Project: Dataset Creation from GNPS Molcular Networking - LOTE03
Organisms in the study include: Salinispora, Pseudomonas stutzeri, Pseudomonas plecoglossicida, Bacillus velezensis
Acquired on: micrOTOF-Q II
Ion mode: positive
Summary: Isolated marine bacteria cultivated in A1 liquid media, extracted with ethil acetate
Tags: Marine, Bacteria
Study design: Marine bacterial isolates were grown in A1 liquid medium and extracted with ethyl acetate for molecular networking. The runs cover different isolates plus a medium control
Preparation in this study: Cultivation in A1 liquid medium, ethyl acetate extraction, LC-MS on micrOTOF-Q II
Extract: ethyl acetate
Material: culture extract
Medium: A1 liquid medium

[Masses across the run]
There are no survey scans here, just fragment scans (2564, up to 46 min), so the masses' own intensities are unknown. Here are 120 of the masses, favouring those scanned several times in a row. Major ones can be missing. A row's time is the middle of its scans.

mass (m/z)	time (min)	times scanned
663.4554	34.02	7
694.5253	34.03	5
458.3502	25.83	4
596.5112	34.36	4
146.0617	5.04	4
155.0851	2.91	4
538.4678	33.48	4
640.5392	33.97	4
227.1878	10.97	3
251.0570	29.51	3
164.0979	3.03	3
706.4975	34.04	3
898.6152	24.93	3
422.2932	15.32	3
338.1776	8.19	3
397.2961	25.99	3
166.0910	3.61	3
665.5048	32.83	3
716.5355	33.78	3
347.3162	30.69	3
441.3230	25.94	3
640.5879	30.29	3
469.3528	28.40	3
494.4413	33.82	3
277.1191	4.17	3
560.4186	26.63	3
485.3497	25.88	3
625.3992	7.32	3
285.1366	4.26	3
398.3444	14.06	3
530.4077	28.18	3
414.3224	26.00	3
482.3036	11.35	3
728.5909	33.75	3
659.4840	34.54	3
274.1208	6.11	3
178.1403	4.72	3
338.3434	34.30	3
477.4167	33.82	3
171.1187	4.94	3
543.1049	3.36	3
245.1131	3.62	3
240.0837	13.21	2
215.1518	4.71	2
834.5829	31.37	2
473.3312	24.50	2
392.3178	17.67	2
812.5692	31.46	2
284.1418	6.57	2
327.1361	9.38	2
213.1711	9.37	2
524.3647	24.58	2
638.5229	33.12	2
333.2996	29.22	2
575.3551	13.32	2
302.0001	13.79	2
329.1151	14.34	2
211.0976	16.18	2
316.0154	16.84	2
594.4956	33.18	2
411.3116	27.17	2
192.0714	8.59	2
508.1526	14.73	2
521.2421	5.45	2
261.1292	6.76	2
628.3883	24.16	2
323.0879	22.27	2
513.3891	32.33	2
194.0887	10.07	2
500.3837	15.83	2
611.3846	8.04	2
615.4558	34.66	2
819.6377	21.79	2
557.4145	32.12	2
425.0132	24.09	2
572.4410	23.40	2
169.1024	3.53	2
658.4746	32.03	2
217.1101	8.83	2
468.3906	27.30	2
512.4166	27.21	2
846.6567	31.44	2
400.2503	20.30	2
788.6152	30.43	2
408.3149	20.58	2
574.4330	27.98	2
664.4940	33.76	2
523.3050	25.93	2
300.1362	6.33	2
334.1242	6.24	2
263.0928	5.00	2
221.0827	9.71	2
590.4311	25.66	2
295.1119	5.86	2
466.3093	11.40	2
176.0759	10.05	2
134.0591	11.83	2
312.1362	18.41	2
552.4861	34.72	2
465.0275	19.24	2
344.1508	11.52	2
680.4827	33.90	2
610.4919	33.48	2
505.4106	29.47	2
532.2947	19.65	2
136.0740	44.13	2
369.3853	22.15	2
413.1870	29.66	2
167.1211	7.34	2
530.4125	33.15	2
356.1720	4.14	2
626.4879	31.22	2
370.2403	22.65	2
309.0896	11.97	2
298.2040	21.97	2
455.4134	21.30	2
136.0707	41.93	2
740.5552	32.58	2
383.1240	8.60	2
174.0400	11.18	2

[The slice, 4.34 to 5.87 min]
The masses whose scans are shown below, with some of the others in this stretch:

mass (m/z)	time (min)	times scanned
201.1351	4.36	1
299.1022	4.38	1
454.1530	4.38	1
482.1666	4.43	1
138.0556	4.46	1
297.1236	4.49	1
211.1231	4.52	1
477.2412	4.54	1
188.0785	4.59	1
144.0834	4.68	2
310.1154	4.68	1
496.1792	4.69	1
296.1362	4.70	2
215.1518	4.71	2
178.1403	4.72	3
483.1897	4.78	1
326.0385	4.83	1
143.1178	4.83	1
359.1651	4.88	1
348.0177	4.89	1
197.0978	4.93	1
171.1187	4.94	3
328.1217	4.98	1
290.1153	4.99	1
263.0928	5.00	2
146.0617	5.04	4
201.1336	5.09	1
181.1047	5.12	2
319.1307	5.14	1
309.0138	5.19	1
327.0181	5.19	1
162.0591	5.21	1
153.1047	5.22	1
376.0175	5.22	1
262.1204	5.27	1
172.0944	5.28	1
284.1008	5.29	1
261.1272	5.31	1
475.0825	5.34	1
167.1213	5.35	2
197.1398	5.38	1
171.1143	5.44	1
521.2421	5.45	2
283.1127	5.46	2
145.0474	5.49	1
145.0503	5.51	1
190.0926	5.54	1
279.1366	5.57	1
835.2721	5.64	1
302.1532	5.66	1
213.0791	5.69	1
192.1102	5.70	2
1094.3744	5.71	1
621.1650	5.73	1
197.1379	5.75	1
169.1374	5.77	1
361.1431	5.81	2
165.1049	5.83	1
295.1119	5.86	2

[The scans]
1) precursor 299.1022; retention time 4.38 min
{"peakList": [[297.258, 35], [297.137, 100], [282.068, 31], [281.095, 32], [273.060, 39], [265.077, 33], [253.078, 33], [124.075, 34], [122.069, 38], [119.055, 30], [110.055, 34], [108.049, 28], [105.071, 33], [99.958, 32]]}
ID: Tentative composition C14H16N2NaO4+. Another ion of the same compound would help confirm this. Much of the strong signal is not assigned to this ion.

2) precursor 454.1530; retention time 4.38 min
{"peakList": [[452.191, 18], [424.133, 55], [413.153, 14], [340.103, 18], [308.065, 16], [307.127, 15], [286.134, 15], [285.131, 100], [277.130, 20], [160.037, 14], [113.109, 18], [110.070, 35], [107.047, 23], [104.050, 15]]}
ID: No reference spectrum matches. Formula: undetermined. By mass alone: 113.109 C6H13N2+, 104.050 C7H6N+.

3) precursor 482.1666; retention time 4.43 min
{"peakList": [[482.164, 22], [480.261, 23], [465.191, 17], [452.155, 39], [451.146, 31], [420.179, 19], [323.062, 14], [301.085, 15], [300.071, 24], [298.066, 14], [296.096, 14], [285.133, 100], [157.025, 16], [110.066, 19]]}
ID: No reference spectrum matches. Formula: undetermined. Precursor loses CH2O to 452.155.

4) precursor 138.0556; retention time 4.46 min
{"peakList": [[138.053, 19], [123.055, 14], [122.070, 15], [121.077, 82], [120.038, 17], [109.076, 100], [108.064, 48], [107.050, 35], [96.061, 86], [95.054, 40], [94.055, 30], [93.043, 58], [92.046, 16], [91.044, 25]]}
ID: Composition C7H8NO2+; not identified further. A better scan would help confirm this. Much of the strong signal is not assigned to this ion.

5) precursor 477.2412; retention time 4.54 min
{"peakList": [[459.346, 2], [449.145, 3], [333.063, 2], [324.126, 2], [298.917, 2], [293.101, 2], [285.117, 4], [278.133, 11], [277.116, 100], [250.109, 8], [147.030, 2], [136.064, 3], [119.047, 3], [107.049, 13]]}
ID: Tentative composition C28H33N2O5+.
Annotated peaks:
107.049 = C7H7O+
250.109 = C13H16NO4+
277.116 = C14H17N2O4+

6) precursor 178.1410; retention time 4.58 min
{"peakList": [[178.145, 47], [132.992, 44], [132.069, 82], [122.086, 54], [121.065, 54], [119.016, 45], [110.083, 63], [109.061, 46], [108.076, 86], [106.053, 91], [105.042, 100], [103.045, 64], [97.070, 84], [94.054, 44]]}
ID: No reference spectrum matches. Formula: undetermined.

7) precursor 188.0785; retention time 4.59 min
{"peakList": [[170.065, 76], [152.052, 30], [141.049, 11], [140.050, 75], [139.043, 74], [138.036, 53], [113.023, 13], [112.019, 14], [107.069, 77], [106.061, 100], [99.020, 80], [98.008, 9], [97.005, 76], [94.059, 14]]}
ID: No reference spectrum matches. Formula: undetermined. By mass alone: 107.069 C4H11O3+.

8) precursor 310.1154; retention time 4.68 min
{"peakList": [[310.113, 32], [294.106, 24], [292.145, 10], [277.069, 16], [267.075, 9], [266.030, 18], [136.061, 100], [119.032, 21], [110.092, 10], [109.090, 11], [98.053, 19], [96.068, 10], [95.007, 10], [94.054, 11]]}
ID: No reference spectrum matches. Formula: undetermined.

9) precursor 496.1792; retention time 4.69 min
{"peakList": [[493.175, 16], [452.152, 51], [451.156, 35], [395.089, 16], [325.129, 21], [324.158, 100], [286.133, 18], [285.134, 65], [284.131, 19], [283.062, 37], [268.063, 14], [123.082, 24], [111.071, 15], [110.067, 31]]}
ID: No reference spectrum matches. Formula: undetermined. Precursor loses CH3NO to 451.156. By mass alone: 123.082 C8H11O+.

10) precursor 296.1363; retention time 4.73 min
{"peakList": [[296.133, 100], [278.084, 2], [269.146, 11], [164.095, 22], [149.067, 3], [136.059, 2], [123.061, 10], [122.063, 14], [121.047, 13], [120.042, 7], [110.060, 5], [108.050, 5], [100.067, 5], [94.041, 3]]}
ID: [M+H]+ of C12H17N5O4; best candidate, uncertain: N6,N6-Dimethyladenosine, CN(C)c1ncnc2c1ncn2C1OC(CO)C(O)C1O.
Annotated peaks:
94.041 = C4H4N3+
110.060 = C6H8NO+
296.133 = C12H18N5O4+ (precursor)
Structure candidates for C12H17N5O4 [M+H]+, most likely first:
N6,N6-Dimethyladenosine, CN(C)c1ncnc2c1ncn2C1OC(CO)C(O)C1O 0.58
CN(C)c1ncnc2ncn(C3OC(CO)C(O)C3O)c12 0.10
2-[6-(dimethylamino)purin-9-yl]oxane-3,4,5-triol, CN(C)c1ncnc2c1ncn2C1OCC(O)C(O)C1O 0.04
something else 0.28

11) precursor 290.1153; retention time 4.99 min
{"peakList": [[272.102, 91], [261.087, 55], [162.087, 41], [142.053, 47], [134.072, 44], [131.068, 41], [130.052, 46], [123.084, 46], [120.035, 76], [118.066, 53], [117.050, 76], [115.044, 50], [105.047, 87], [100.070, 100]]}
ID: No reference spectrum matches. Formula: undetermined. Precursor loses H2O to 272.102.

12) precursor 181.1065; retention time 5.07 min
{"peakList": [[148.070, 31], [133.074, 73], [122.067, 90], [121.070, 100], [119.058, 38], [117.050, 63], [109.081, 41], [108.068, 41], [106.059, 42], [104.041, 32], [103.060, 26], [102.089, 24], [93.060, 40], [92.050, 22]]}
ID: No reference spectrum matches. Formula: undetermined. Precursor loses C6H6 to 103.060.

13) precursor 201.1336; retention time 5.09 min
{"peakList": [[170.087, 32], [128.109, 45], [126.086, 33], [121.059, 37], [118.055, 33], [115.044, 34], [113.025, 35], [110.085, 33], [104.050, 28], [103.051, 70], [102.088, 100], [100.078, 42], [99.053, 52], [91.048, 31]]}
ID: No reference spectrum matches. Formula: undetermined.

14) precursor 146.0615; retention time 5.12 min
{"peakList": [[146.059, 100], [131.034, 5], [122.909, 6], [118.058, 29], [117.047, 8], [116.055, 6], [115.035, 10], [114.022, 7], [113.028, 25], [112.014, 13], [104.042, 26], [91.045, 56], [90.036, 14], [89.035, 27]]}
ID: Tentative composition C9H8NO+. A better scan would help confirm this. Much of the strong signal is not assigned to this ion.

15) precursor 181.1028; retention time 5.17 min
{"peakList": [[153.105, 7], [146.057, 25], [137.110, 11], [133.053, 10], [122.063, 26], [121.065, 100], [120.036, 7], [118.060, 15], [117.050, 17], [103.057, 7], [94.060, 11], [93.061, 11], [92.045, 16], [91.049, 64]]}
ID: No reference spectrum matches. Formula: undetermined.

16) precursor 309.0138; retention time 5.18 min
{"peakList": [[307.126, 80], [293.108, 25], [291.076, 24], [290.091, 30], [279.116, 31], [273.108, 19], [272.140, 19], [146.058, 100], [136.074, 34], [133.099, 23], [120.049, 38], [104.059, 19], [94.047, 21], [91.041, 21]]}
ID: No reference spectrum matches. Formula: undetermined.

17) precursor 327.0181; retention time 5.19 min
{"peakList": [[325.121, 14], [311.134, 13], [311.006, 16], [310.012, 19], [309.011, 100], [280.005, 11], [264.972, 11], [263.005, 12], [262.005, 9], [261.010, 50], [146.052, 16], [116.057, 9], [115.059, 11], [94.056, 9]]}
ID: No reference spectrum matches. Candidate ion formulas, none certain: C12H12N2O5PS+ 0.12.

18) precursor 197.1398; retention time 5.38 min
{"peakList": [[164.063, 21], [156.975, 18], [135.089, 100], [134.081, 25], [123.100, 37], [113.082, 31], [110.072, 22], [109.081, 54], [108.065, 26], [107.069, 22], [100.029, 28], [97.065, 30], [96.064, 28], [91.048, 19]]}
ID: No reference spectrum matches. Formula: undetermined.

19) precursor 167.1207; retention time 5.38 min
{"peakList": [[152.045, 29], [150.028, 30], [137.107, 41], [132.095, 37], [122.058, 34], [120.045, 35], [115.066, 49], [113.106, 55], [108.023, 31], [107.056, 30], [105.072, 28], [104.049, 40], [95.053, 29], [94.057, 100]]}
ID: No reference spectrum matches. Formula: undetermined.

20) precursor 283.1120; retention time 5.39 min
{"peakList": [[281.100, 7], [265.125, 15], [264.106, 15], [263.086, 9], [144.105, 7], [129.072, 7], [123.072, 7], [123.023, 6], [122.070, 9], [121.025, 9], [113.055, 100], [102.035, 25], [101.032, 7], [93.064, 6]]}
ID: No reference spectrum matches. Formula: undetermined. By mass alone: 102.035 C7H4N+.

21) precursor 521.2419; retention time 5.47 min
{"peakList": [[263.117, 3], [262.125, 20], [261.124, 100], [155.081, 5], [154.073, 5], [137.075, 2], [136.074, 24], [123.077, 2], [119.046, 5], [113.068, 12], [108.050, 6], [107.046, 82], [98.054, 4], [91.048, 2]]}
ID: Composition C28H33N4O6+; not identified further. Likely class: Carboxylic acids and derivatives.
Annotated peaks:
107.046 = C2H7N2O3+
119.046 = C3H7N2O3+
154.073 = C4H12NO5+
155.081 = C7H11N2O2+
261.124 = C14H17N2O3+

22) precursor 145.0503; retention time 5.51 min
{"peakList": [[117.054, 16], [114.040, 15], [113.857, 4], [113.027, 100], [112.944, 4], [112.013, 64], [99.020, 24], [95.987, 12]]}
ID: Tentative composition C6H9O4+. Much of the strong signal is not assigned to this ion.

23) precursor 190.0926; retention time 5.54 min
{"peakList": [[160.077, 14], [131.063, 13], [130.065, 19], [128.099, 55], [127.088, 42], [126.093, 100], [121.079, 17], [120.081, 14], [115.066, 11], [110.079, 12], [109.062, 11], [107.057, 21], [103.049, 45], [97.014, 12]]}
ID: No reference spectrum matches. Formula: undetermined. By mass alone: 126.093 C7H12NO+, 103.049 C3H7N2O2+.

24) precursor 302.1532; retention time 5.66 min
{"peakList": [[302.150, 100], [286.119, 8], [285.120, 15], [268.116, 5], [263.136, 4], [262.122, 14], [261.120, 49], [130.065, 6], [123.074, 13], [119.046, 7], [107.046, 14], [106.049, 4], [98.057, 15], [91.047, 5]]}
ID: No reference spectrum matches. Formula: undetermined. By mass alone: 106.049 C3H8NO3+.

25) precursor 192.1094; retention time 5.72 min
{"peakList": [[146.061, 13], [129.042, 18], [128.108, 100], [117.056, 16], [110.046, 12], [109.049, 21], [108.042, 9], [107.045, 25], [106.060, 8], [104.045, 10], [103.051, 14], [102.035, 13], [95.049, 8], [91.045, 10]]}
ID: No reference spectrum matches. Formula: undetermined.

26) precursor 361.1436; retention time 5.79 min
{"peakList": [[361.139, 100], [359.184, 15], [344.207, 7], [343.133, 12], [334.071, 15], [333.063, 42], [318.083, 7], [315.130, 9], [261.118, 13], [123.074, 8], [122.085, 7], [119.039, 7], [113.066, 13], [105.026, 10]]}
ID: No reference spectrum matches. Formula: undetermined. Precursor loses H2O to 343.133.

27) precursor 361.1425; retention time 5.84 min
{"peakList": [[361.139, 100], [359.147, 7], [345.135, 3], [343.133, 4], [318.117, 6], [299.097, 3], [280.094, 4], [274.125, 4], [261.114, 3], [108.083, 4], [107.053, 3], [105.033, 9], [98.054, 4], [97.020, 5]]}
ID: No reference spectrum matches. Formula: undetermined. Precursor loses H2O to 343.133.

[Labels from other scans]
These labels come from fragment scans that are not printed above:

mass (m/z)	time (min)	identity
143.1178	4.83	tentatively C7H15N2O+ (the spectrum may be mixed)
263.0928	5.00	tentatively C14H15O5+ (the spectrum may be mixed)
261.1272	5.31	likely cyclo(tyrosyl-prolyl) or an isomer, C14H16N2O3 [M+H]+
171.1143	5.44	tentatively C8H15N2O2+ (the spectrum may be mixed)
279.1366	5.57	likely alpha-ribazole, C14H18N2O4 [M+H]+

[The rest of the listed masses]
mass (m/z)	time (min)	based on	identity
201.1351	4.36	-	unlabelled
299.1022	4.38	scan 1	tentatively C14H16N2NaO4+ (the spectrum may be mixed)
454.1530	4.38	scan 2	unlabelled
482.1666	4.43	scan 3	unlabelled
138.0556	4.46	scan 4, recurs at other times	probably C7H8NO2+ (the spectrum may be mixed) (perhaps background, or a peak's tail)
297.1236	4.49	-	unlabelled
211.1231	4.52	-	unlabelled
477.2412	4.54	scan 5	tentatively C28H33N2O5+
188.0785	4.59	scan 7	unlabelled
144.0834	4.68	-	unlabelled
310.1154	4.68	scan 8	unlabelled
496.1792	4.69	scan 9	unlabelled
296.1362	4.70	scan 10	tentatively N6,N6-Dimethyladenosine, C12H17N5O4 [M+H]+
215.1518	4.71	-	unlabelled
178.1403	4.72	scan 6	unlabelled
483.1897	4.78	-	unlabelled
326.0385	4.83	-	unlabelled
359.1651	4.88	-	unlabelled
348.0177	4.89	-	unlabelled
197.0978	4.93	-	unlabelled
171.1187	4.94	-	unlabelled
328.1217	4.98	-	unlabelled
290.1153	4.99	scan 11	unlabelled
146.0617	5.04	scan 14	tentatively C9H8NO+ (the spectrum may be mixed)
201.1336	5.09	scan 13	unlabelled
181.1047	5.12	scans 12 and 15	unlabelled
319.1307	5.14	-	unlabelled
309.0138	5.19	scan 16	unlabelled
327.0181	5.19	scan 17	unlabelled
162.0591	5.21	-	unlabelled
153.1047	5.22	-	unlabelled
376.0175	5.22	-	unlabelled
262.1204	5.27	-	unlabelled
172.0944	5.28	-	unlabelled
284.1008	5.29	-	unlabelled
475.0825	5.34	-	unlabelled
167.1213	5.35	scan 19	unlabelled
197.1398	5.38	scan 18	unlabelled
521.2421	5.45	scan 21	C28H33N4O6+
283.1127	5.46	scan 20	unlabelled
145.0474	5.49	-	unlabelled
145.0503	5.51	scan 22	tentatively C6H9O4+ (the spectrum may be mixed)
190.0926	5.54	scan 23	unlabelled
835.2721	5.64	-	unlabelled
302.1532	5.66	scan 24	unlabelled
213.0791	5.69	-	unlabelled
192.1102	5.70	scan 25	unlabelled
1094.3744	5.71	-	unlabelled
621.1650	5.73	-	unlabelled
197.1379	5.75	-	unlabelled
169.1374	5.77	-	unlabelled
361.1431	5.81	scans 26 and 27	unlabelled
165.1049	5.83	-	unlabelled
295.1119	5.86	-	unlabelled